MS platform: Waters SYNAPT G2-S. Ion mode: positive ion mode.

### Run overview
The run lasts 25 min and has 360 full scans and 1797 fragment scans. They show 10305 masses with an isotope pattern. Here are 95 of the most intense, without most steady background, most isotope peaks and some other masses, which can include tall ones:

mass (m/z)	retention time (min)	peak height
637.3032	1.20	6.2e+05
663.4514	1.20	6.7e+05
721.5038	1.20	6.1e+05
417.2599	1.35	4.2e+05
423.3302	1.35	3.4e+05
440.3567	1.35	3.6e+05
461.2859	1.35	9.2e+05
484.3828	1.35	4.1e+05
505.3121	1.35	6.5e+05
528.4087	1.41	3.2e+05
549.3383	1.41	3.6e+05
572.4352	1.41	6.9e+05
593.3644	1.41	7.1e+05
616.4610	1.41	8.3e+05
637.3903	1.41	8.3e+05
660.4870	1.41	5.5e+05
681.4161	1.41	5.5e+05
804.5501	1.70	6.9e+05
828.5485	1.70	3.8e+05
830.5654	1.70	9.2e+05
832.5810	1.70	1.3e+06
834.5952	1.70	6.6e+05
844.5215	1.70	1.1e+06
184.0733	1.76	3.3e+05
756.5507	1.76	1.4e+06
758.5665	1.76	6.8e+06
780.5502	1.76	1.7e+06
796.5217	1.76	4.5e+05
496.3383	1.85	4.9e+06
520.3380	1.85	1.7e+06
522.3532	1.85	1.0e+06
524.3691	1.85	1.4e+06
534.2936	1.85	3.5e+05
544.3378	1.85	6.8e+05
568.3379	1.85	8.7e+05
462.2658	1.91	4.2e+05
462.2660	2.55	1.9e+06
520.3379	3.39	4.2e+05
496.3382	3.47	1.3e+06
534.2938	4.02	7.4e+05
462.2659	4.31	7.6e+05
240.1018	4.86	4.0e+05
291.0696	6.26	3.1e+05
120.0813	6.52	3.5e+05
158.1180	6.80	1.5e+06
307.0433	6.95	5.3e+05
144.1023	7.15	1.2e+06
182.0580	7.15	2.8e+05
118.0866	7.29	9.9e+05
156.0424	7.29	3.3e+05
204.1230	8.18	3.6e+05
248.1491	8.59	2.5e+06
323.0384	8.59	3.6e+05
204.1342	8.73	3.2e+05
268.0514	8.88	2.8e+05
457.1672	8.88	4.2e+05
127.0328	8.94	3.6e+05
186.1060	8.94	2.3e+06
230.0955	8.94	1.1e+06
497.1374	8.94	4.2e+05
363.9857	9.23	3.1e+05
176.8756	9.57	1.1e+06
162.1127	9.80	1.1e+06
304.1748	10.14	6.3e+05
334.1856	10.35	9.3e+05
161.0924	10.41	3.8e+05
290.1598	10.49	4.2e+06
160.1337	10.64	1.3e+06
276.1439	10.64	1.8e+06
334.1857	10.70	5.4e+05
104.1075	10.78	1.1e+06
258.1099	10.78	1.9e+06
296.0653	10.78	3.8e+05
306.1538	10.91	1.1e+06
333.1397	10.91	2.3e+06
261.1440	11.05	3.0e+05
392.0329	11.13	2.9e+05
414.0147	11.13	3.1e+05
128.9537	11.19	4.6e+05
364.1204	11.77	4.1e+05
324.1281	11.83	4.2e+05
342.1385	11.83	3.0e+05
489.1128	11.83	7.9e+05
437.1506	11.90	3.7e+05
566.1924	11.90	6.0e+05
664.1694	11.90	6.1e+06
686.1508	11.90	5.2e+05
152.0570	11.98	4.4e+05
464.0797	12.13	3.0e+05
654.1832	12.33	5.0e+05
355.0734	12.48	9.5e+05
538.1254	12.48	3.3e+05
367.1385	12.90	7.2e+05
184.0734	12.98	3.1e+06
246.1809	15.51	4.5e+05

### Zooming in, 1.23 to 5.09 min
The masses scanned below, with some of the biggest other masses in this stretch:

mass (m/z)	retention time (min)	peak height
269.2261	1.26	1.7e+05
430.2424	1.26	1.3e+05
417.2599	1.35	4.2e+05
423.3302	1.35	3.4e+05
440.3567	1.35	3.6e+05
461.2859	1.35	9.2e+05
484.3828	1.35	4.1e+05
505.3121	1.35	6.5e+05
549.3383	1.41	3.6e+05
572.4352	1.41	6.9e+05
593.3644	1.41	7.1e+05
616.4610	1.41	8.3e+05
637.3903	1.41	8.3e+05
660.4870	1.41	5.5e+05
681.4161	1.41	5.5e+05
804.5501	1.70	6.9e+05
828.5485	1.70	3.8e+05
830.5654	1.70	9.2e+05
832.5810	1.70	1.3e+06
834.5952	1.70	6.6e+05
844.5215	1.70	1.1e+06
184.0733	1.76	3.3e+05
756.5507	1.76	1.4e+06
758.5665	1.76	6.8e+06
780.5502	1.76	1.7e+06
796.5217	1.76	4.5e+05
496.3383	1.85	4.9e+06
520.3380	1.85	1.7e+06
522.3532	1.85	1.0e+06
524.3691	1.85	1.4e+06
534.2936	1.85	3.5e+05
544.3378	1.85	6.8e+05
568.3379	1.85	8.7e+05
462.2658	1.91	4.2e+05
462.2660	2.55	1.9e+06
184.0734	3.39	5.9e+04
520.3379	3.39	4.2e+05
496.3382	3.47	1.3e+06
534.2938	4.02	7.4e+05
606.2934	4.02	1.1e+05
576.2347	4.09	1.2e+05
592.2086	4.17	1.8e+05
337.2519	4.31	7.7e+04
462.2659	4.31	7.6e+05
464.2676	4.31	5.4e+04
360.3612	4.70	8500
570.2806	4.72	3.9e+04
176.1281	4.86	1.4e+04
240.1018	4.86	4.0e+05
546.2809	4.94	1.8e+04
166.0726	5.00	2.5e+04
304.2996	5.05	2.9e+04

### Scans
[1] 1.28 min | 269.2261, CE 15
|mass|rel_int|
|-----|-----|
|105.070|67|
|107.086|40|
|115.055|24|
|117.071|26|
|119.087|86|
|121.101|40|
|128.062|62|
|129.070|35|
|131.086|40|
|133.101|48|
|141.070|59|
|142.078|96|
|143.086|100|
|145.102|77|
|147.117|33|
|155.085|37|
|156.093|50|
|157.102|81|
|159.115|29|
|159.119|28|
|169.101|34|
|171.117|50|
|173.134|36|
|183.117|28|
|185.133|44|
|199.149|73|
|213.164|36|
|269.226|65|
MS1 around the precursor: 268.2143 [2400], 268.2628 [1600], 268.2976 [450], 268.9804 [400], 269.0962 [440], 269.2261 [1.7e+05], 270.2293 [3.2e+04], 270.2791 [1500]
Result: The ion is C20H29+.
Peaks:
105.070 C8H9+ (C12H20 lost)
107.086 C8H11+ (C12H18 lost)
115.055 C9H7+ (C11H22 lost)
117.071 C9H9+ (C11H20 lost)
119.087 C9H11+ (C11H18 lost)
121.101 C9H13+ (C11H16 lost)
128.062 C10H8+•
129.070 C10H9+ (C10H20 lost)
131.086 C10H11+ (C10H18 lost)
133.101 C10H13+ (C10H16 lost)
141.070 C11H9+ (C9H20 lost)
142.078 C11H10+•
143.086 C11H11+ (C9H18 lost)
145.102 C11H13+ (C9H16 lost)
147.117 C11H15+ (C9H14 lost)
155.085 C12H11+ (C8H18 lost)
156.093 C12H12+•
157.102 C12H13+ (C8H16 lost)
169.101 C13H13+ (C7H16 lost)
171.117 C13H15+ (C7H14 lost)
183.117 C14H15+ (C6H14 lost)
185.133 C14H17+ (C6H12 lost)
199.149 C15H19+ (C5H10 lost)
213.164 C16H21+ (C4H8 lost)
269.226 C20H29+ precursor

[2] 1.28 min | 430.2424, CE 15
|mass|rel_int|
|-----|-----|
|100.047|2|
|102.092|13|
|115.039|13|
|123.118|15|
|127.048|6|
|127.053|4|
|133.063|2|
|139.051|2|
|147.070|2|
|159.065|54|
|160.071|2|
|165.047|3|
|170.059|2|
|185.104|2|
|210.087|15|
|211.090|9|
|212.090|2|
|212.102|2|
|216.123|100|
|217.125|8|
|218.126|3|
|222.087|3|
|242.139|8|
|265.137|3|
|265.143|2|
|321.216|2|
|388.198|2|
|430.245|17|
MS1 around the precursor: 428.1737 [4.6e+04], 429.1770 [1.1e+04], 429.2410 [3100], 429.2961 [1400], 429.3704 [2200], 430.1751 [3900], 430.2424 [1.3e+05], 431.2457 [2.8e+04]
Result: Ion C21H36NO8+, likely [M+H]+ of C21H35NO8; structure open.
Peaks:
102.092 C5H12NO+
115.039 C5H7O3+
123.118 C9H15+
159.065 C7H11O4+
216.123 C10H18NO4+
242.139 C12H20NO4+ (C9H16O4 lost)
430.245 C21H36NO8+ precursor
Chance of each structure for C21H35NO8 [M+H]+:
COC(=O)CCC(=O)OCCN1C(C)(C)CC(OC(=O)CCC(=O)OC)CC1(C)C (0.63)
none of these (0.37)

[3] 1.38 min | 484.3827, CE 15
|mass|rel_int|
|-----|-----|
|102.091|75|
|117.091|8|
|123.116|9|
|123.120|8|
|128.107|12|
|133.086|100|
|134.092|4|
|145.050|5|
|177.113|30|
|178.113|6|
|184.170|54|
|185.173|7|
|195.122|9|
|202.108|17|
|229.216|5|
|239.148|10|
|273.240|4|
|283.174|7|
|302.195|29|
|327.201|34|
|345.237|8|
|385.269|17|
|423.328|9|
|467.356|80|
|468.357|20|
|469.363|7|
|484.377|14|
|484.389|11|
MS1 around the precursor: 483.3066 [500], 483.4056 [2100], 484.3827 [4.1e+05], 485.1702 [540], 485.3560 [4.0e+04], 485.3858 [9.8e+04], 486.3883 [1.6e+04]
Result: The ion is C24H54NO8+. Class: Organooxygen compounds.
Peaks:
117.091 C6H13O2+
133.086 C6H13O3+
145.050 C6H9O4+
177.113 C8H17O4+
184.170 C11H22NO+
195.122 C8H19O5+
202.108 C9H16NO4+
229.216 C14H29O2+
327.201 C14H31O8+ (C10H23N lost)
484.389 C24H54NO8+ precursor

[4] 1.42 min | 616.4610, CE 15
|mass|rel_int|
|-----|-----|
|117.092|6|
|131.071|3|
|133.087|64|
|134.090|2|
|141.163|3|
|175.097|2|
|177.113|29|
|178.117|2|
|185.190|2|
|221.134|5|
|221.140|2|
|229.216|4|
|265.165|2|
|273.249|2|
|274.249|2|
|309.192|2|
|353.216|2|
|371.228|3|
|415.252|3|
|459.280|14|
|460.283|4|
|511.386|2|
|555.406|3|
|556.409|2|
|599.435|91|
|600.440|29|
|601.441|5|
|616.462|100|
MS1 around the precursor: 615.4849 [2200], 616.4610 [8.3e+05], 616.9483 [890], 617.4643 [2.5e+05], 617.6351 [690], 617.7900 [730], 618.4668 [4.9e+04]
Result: Ion C30H66NO11+, likely [M+NH4]+ of C30H62O11; structure open. Class: Organooxygen compounds.
Peaks:
117.092 C6H13O2+
133.087 C6H13O3+
177.113 C8H17O4+
229.216 C14H29O2+
459.280 C20H43O11+ (C10H23N lost)
599.435 C30H63O11+ (NH3 lost)
616.462 C30H66NO11+ precursor
Chance of each structure for C30H62O11 [M+NH4]+:
CCCCCCCCCCOCCOCCOCCOCCOCCOCCOCCOCCOCCOCCO (0.53)
none of these (0.47)

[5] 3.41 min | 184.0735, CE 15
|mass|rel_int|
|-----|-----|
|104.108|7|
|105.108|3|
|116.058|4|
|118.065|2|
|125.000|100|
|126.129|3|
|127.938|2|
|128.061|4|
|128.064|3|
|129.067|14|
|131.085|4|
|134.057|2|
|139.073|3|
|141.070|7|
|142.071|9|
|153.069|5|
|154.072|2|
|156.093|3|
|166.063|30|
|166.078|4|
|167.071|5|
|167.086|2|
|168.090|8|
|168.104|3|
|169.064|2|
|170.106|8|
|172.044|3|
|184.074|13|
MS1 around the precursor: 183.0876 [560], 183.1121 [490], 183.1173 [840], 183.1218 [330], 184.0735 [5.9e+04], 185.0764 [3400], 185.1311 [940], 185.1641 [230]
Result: The ion is C10H11NNaO+. May be an in-source fragment.
Peaks:
131.085 C10H11+ (NNaO lost)
166.063 C10H9NNa+ (H2O lost)
184.074 C10H11NNaO+ precursor

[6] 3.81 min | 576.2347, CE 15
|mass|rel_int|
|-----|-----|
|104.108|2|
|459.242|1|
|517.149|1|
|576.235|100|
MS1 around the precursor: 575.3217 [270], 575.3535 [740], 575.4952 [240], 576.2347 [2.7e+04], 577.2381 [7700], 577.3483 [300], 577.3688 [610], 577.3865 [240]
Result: The ion is C26H44KNNaO7S+. Another ion of the same compound would help confirm this.
Peaks:
104.108 C5H14NO+
576.235 C26H44KNNaO7S+ precursor

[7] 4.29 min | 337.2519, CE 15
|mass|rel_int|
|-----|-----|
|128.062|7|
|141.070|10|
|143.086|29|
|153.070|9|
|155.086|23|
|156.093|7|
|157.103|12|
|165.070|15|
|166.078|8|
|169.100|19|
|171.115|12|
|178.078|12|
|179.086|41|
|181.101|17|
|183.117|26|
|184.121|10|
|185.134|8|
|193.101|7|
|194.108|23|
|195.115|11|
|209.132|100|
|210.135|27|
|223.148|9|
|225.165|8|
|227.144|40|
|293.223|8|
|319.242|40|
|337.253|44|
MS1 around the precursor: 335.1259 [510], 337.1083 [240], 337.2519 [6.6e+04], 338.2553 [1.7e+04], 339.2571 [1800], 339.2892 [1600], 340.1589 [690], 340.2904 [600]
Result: Probably not a sample metabolite as such: calcium adduct ion, CaC18H37N2O+.

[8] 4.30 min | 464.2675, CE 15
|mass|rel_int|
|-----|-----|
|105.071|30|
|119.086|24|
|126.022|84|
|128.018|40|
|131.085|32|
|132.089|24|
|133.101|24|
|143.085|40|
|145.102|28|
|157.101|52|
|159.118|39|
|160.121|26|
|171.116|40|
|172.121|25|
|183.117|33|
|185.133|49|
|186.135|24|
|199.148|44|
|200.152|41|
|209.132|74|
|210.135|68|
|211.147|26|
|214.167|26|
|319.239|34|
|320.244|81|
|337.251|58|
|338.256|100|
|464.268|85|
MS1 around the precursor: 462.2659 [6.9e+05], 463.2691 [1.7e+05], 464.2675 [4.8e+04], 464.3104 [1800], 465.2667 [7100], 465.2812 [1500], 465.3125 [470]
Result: Fragments with one fitting formula: 159.118 C12H15+, 145.102 C11H13+, 143.085 C11H11+, 133.101 C10H13+, 131.085 C10H11+, 119.086 C9H11+.

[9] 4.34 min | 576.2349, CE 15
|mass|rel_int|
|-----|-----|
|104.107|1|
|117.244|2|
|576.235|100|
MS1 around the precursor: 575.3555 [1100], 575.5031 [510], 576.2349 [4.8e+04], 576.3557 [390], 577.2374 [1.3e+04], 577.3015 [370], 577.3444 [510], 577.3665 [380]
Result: The ion is C26H44KNNaO7S+. Another ion of the same compound would help confirm this.

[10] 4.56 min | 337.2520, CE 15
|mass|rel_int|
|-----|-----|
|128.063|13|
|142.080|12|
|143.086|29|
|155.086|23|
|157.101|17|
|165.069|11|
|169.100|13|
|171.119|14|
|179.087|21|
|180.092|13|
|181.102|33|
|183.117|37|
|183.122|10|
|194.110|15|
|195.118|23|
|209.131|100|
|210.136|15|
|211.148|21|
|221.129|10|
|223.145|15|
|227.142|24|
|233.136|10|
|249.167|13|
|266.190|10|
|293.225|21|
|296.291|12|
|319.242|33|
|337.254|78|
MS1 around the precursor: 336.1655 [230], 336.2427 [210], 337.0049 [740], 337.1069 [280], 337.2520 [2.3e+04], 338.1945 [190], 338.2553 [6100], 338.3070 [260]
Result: Best ion formula, uncertain: C24H33O+. A better scan would help confirm this.

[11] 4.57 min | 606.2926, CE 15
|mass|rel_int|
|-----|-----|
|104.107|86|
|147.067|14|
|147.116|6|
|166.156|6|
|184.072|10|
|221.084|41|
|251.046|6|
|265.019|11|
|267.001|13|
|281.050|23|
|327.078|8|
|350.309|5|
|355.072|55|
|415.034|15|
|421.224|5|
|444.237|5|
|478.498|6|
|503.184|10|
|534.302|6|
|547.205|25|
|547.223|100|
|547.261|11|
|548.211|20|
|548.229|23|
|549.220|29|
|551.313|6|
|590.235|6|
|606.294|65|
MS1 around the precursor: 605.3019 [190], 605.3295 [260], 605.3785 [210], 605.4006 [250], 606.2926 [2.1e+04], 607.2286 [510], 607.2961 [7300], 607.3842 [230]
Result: Neutral losses: C3H9N to 547.223. Fragments with one fitting formula: 147.067 C7H7N4+, 104.107 C5H14NO+.

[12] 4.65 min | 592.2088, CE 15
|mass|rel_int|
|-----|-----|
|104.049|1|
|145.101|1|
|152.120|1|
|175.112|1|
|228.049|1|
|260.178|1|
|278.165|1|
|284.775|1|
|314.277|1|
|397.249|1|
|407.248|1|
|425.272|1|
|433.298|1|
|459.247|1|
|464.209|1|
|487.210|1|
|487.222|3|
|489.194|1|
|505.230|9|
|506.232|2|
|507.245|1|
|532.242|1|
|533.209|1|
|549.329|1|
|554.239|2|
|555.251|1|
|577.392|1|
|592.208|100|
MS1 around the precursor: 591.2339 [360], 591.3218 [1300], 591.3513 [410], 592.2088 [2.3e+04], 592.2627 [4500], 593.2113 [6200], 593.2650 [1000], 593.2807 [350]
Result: Unknown.

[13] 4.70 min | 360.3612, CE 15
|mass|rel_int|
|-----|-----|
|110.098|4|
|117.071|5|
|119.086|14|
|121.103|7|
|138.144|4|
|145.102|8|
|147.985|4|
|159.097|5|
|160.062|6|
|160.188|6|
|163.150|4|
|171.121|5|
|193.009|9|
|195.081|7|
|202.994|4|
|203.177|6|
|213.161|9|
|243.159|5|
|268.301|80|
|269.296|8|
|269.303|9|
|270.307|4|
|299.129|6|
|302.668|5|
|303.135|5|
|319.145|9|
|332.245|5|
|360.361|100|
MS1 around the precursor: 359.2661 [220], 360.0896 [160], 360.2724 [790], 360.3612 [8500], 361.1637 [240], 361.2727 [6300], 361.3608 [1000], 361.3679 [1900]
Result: Tentatively Cetalkonium, CCCCCCCCCCCCCCCC[N+](C)(C)Cc1ccccc1 or a related isomer (C25H46N, [M]+). Class: Benzene and substituted derivatives.
Peaks:
117.071 C9H9+
119.086 C9H11+
145.102 C11H13+
268.301 C18H38N+ (C7H8 lost)
360.361 C25H46N+ precursor

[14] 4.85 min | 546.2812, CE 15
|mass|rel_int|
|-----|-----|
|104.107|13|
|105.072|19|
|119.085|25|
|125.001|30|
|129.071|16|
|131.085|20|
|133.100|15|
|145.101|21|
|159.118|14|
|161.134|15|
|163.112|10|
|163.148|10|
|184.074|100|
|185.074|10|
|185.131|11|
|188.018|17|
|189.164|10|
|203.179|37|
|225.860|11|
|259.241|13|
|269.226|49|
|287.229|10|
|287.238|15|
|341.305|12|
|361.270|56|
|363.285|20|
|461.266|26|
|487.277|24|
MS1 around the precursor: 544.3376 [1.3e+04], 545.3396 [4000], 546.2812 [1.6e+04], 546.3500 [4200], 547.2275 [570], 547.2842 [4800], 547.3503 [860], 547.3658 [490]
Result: Likely the lipid LPS 20:4 (C26H44NO9P, [M+H]+). A better scan would help confirm this.
Peaks:
104.107 C5H14NO+
119.085 C9H11+
125.001 C2H6O4P+
129.071 C10H9+
131.085 C10H11+
145.101 C11H13+
159.118 C12H15+
161.134 C12H17+
163.112 C11H15O+
163.148 C12H19+
184.074 C5H15NO4P+
189.164 C14H21+
203.179 C15H23+
269.226 C20H29+
287.238 C20H31O+
341.305 C21H41O3+
461.266 C23H42O7P+ (C3H3NO2 lost)

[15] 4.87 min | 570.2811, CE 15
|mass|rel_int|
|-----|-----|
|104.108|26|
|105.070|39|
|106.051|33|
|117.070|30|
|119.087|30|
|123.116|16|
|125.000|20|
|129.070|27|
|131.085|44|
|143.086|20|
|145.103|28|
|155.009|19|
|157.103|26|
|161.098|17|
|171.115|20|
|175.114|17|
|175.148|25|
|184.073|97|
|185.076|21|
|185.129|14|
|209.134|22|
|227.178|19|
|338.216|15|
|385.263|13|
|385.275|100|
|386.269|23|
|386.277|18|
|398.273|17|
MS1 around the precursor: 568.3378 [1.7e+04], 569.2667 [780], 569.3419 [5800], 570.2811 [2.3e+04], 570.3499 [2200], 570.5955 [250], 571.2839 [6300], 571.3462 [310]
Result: Likely the lipid LPS 22:6 (C28H44NO9P, [M+H]+).
Peaks:
104.108 C5H14NO+
105.070 C8H9+
117.070 C9H9+
125.000 C2H6O4P+
129.070 C10H9+
131.085 C10H11+
143.086 C11H11+
175.148 C13H19+
184.073 C5H15NO4P+
385.263 C24H35NO3+•
385.275 C25H37O3+ (C3H8NO6P lost)
386.269 C24H36NO3+ (C4H9O6P lost)

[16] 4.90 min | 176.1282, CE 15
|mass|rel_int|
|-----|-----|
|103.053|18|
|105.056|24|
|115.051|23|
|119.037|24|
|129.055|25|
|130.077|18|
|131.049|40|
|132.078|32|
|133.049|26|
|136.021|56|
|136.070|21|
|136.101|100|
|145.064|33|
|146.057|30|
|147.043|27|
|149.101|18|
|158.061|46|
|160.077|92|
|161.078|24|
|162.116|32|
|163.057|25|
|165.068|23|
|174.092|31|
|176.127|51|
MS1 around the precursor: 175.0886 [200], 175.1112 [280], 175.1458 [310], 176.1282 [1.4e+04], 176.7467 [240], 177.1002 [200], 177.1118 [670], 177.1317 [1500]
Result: Unassigned.

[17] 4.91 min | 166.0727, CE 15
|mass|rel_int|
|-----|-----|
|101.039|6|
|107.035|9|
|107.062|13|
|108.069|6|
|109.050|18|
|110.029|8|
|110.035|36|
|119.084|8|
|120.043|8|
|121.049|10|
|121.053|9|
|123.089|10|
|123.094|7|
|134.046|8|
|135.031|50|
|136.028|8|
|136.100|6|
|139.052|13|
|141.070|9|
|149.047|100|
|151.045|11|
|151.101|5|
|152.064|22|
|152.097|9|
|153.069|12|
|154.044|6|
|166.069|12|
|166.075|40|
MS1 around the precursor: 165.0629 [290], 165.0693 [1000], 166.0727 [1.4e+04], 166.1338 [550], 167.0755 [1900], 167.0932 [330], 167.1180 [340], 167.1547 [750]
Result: Neutral losses: NH3 to 149.047, CH5N to 135.031. Fragments with one fitting formula: 110.035 C4H4N3O+, 109.050 C3H9O4+.

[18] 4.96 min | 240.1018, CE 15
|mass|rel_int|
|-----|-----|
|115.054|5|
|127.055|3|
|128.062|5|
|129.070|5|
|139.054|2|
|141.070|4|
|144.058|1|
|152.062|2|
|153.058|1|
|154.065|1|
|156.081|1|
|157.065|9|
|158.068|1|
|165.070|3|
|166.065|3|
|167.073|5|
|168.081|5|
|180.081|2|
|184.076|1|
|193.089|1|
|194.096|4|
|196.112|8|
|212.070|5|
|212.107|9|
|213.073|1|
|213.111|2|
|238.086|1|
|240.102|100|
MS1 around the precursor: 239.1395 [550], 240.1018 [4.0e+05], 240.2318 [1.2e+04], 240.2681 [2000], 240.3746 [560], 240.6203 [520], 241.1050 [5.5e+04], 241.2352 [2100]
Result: Probably not a sample metabolite as such: calcium adduct ion, CaC9H18N3O2+.

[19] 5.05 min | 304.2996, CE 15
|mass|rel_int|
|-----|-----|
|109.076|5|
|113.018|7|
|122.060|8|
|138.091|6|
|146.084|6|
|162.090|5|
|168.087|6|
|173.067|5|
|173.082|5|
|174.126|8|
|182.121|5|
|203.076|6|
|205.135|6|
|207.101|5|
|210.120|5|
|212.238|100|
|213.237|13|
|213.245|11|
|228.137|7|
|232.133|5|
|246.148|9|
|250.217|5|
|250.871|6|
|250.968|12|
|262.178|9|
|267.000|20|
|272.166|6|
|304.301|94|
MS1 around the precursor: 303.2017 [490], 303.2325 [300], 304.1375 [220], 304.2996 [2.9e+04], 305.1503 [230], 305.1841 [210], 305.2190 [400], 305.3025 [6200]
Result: Tentatively Benzododecinium, CCCCCCCCCCCC[N+](C)(C)Cc1ccccc1 or a related isomer (C21H38N, [M]+). Class: Benzene and substituted derivatives.
Peaks:
212.238 C14H30N+ (C7H8 lost)
304.301 C21H38N+ precursor
Chance of each structure for C21H38N [M]+:
Benzododecinium, CCCCCCCCCCCC[N+](C)(C)Cc1ccccc1 (0.36)
none of these (0.64)

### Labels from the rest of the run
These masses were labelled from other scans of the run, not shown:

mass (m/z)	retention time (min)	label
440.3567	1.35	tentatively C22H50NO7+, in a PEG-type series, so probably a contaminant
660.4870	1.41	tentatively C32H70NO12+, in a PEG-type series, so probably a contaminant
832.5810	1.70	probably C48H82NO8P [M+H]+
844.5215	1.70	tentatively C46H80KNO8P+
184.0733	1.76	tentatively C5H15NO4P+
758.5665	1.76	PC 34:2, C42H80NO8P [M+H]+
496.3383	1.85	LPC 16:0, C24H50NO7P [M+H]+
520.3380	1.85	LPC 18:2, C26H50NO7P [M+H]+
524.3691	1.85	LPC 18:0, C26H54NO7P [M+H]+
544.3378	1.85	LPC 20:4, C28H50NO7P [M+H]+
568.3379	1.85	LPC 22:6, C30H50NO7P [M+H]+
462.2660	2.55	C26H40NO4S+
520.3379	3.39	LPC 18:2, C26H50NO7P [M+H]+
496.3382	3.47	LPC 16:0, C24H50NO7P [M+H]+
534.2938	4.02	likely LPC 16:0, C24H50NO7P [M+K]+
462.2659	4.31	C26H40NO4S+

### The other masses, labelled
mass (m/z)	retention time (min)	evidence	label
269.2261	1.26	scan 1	C20H29+
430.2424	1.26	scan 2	probably C21H35NO8 [M+H]+
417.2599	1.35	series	likely an ethoxylated polymer, in a series with steps of C2H4O
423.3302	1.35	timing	probably [M+H]+ of the molecule that gives 440.3567 (tentatively C22H46O7), in a PEG-type series, so probably a contaminant
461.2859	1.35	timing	probably [M+K]+ of the molecule that gives 440.3567 (tentatively C22H46O7), in a PEG-type series, so probably a contaminant
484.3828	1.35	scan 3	C24H54NO8+, in a PEG-type series, so probably a contaminant
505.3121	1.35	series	likely an ethoxylated polymer, in a series with steps of C2H4O
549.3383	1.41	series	likely an ethoxylated polymer, in a series with steps of C2H4O
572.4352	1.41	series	likely an ethoxylated polymer, in a series with steps of C2H4O
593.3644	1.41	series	likely an ethoxylated polymer, in a series with steps of C2H4O
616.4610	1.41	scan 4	probably C30H62O11 [M+NH4]+, in a PEG-type series, so probably a contaminant
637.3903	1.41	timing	probably [M+K]+ of the molecule that gives 616.4610 (C30H62O11), in a PEG-type series, so probably a contaminant
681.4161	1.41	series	likely an ethoxylated polymer, in a series with steps of C2H4O
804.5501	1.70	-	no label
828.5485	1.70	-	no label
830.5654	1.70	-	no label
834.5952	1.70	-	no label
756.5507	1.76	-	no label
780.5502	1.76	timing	probably [M+Na]+ of the molecule that gives 758.5665 (PC 34:2)
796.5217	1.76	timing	probably [M+K]+ of the molecule that gives 758.5665 (PC 34:2)
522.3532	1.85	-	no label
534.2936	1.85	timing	probably [M+K]+ of the molecule that gives 496.3383 (LPC 16:0)
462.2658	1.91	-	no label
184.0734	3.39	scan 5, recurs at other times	probably C10H11NNaO+ (perhaps background, or a peak's tail)
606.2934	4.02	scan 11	no label
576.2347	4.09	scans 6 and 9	probably C26H44KNNaO7S+
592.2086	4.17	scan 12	no label
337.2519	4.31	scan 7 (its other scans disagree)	probably a calcium adduct ion
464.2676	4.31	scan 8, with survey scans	probably an isotope peak of 462.2659
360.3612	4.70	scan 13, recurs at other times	tentatively Cetalkonium or an isomer, C25H46N [M]+, usually a lab contaminant (perhaps background, or a peak's tail)
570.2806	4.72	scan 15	likely LPS 22:6, C28H44NO9P [M+H]+
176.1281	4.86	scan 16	no label
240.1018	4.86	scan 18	probably a calcium adduct ion
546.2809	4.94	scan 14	likely LPS 20:4, C26H44NO9P [M+H]+
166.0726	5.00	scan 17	no label
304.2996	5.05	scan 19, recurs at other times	tentatively Benzododecinium or an isomer, C21H38N [M]+, usually a lab contaminant (perhaps background, or a peak's tail)

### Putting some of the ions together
- At 1.35 min, 3 masses probably come from one molecule, C22H46O7, in a PEG-type series, so probably a contaminant: 440.3567 [M+NH4]+, 423.3302 [M+H]+ and 461.2859 [M+K]+.
- At 1.41 min, 2 masses probably come from one molecule, C30H62O11, in a PEG-type series, so probably a contaminant: 616.4610 [M+NH4]+ and 637.3903 [M+K]+.
- At 1.76 min, 3 masses probably come from one molecule, PC 34:2 (C42H80NO8P): 758.5665 [M+H]+, 780.5502 [M+Na]+ and 796.5217 [M+K]+.
- At 1.85 min, 2 masses probably come from one molecule, LPC 16:0 (C24H50NO7P): 496.3383 [M+H]+ and 534.2936 [M+K]+.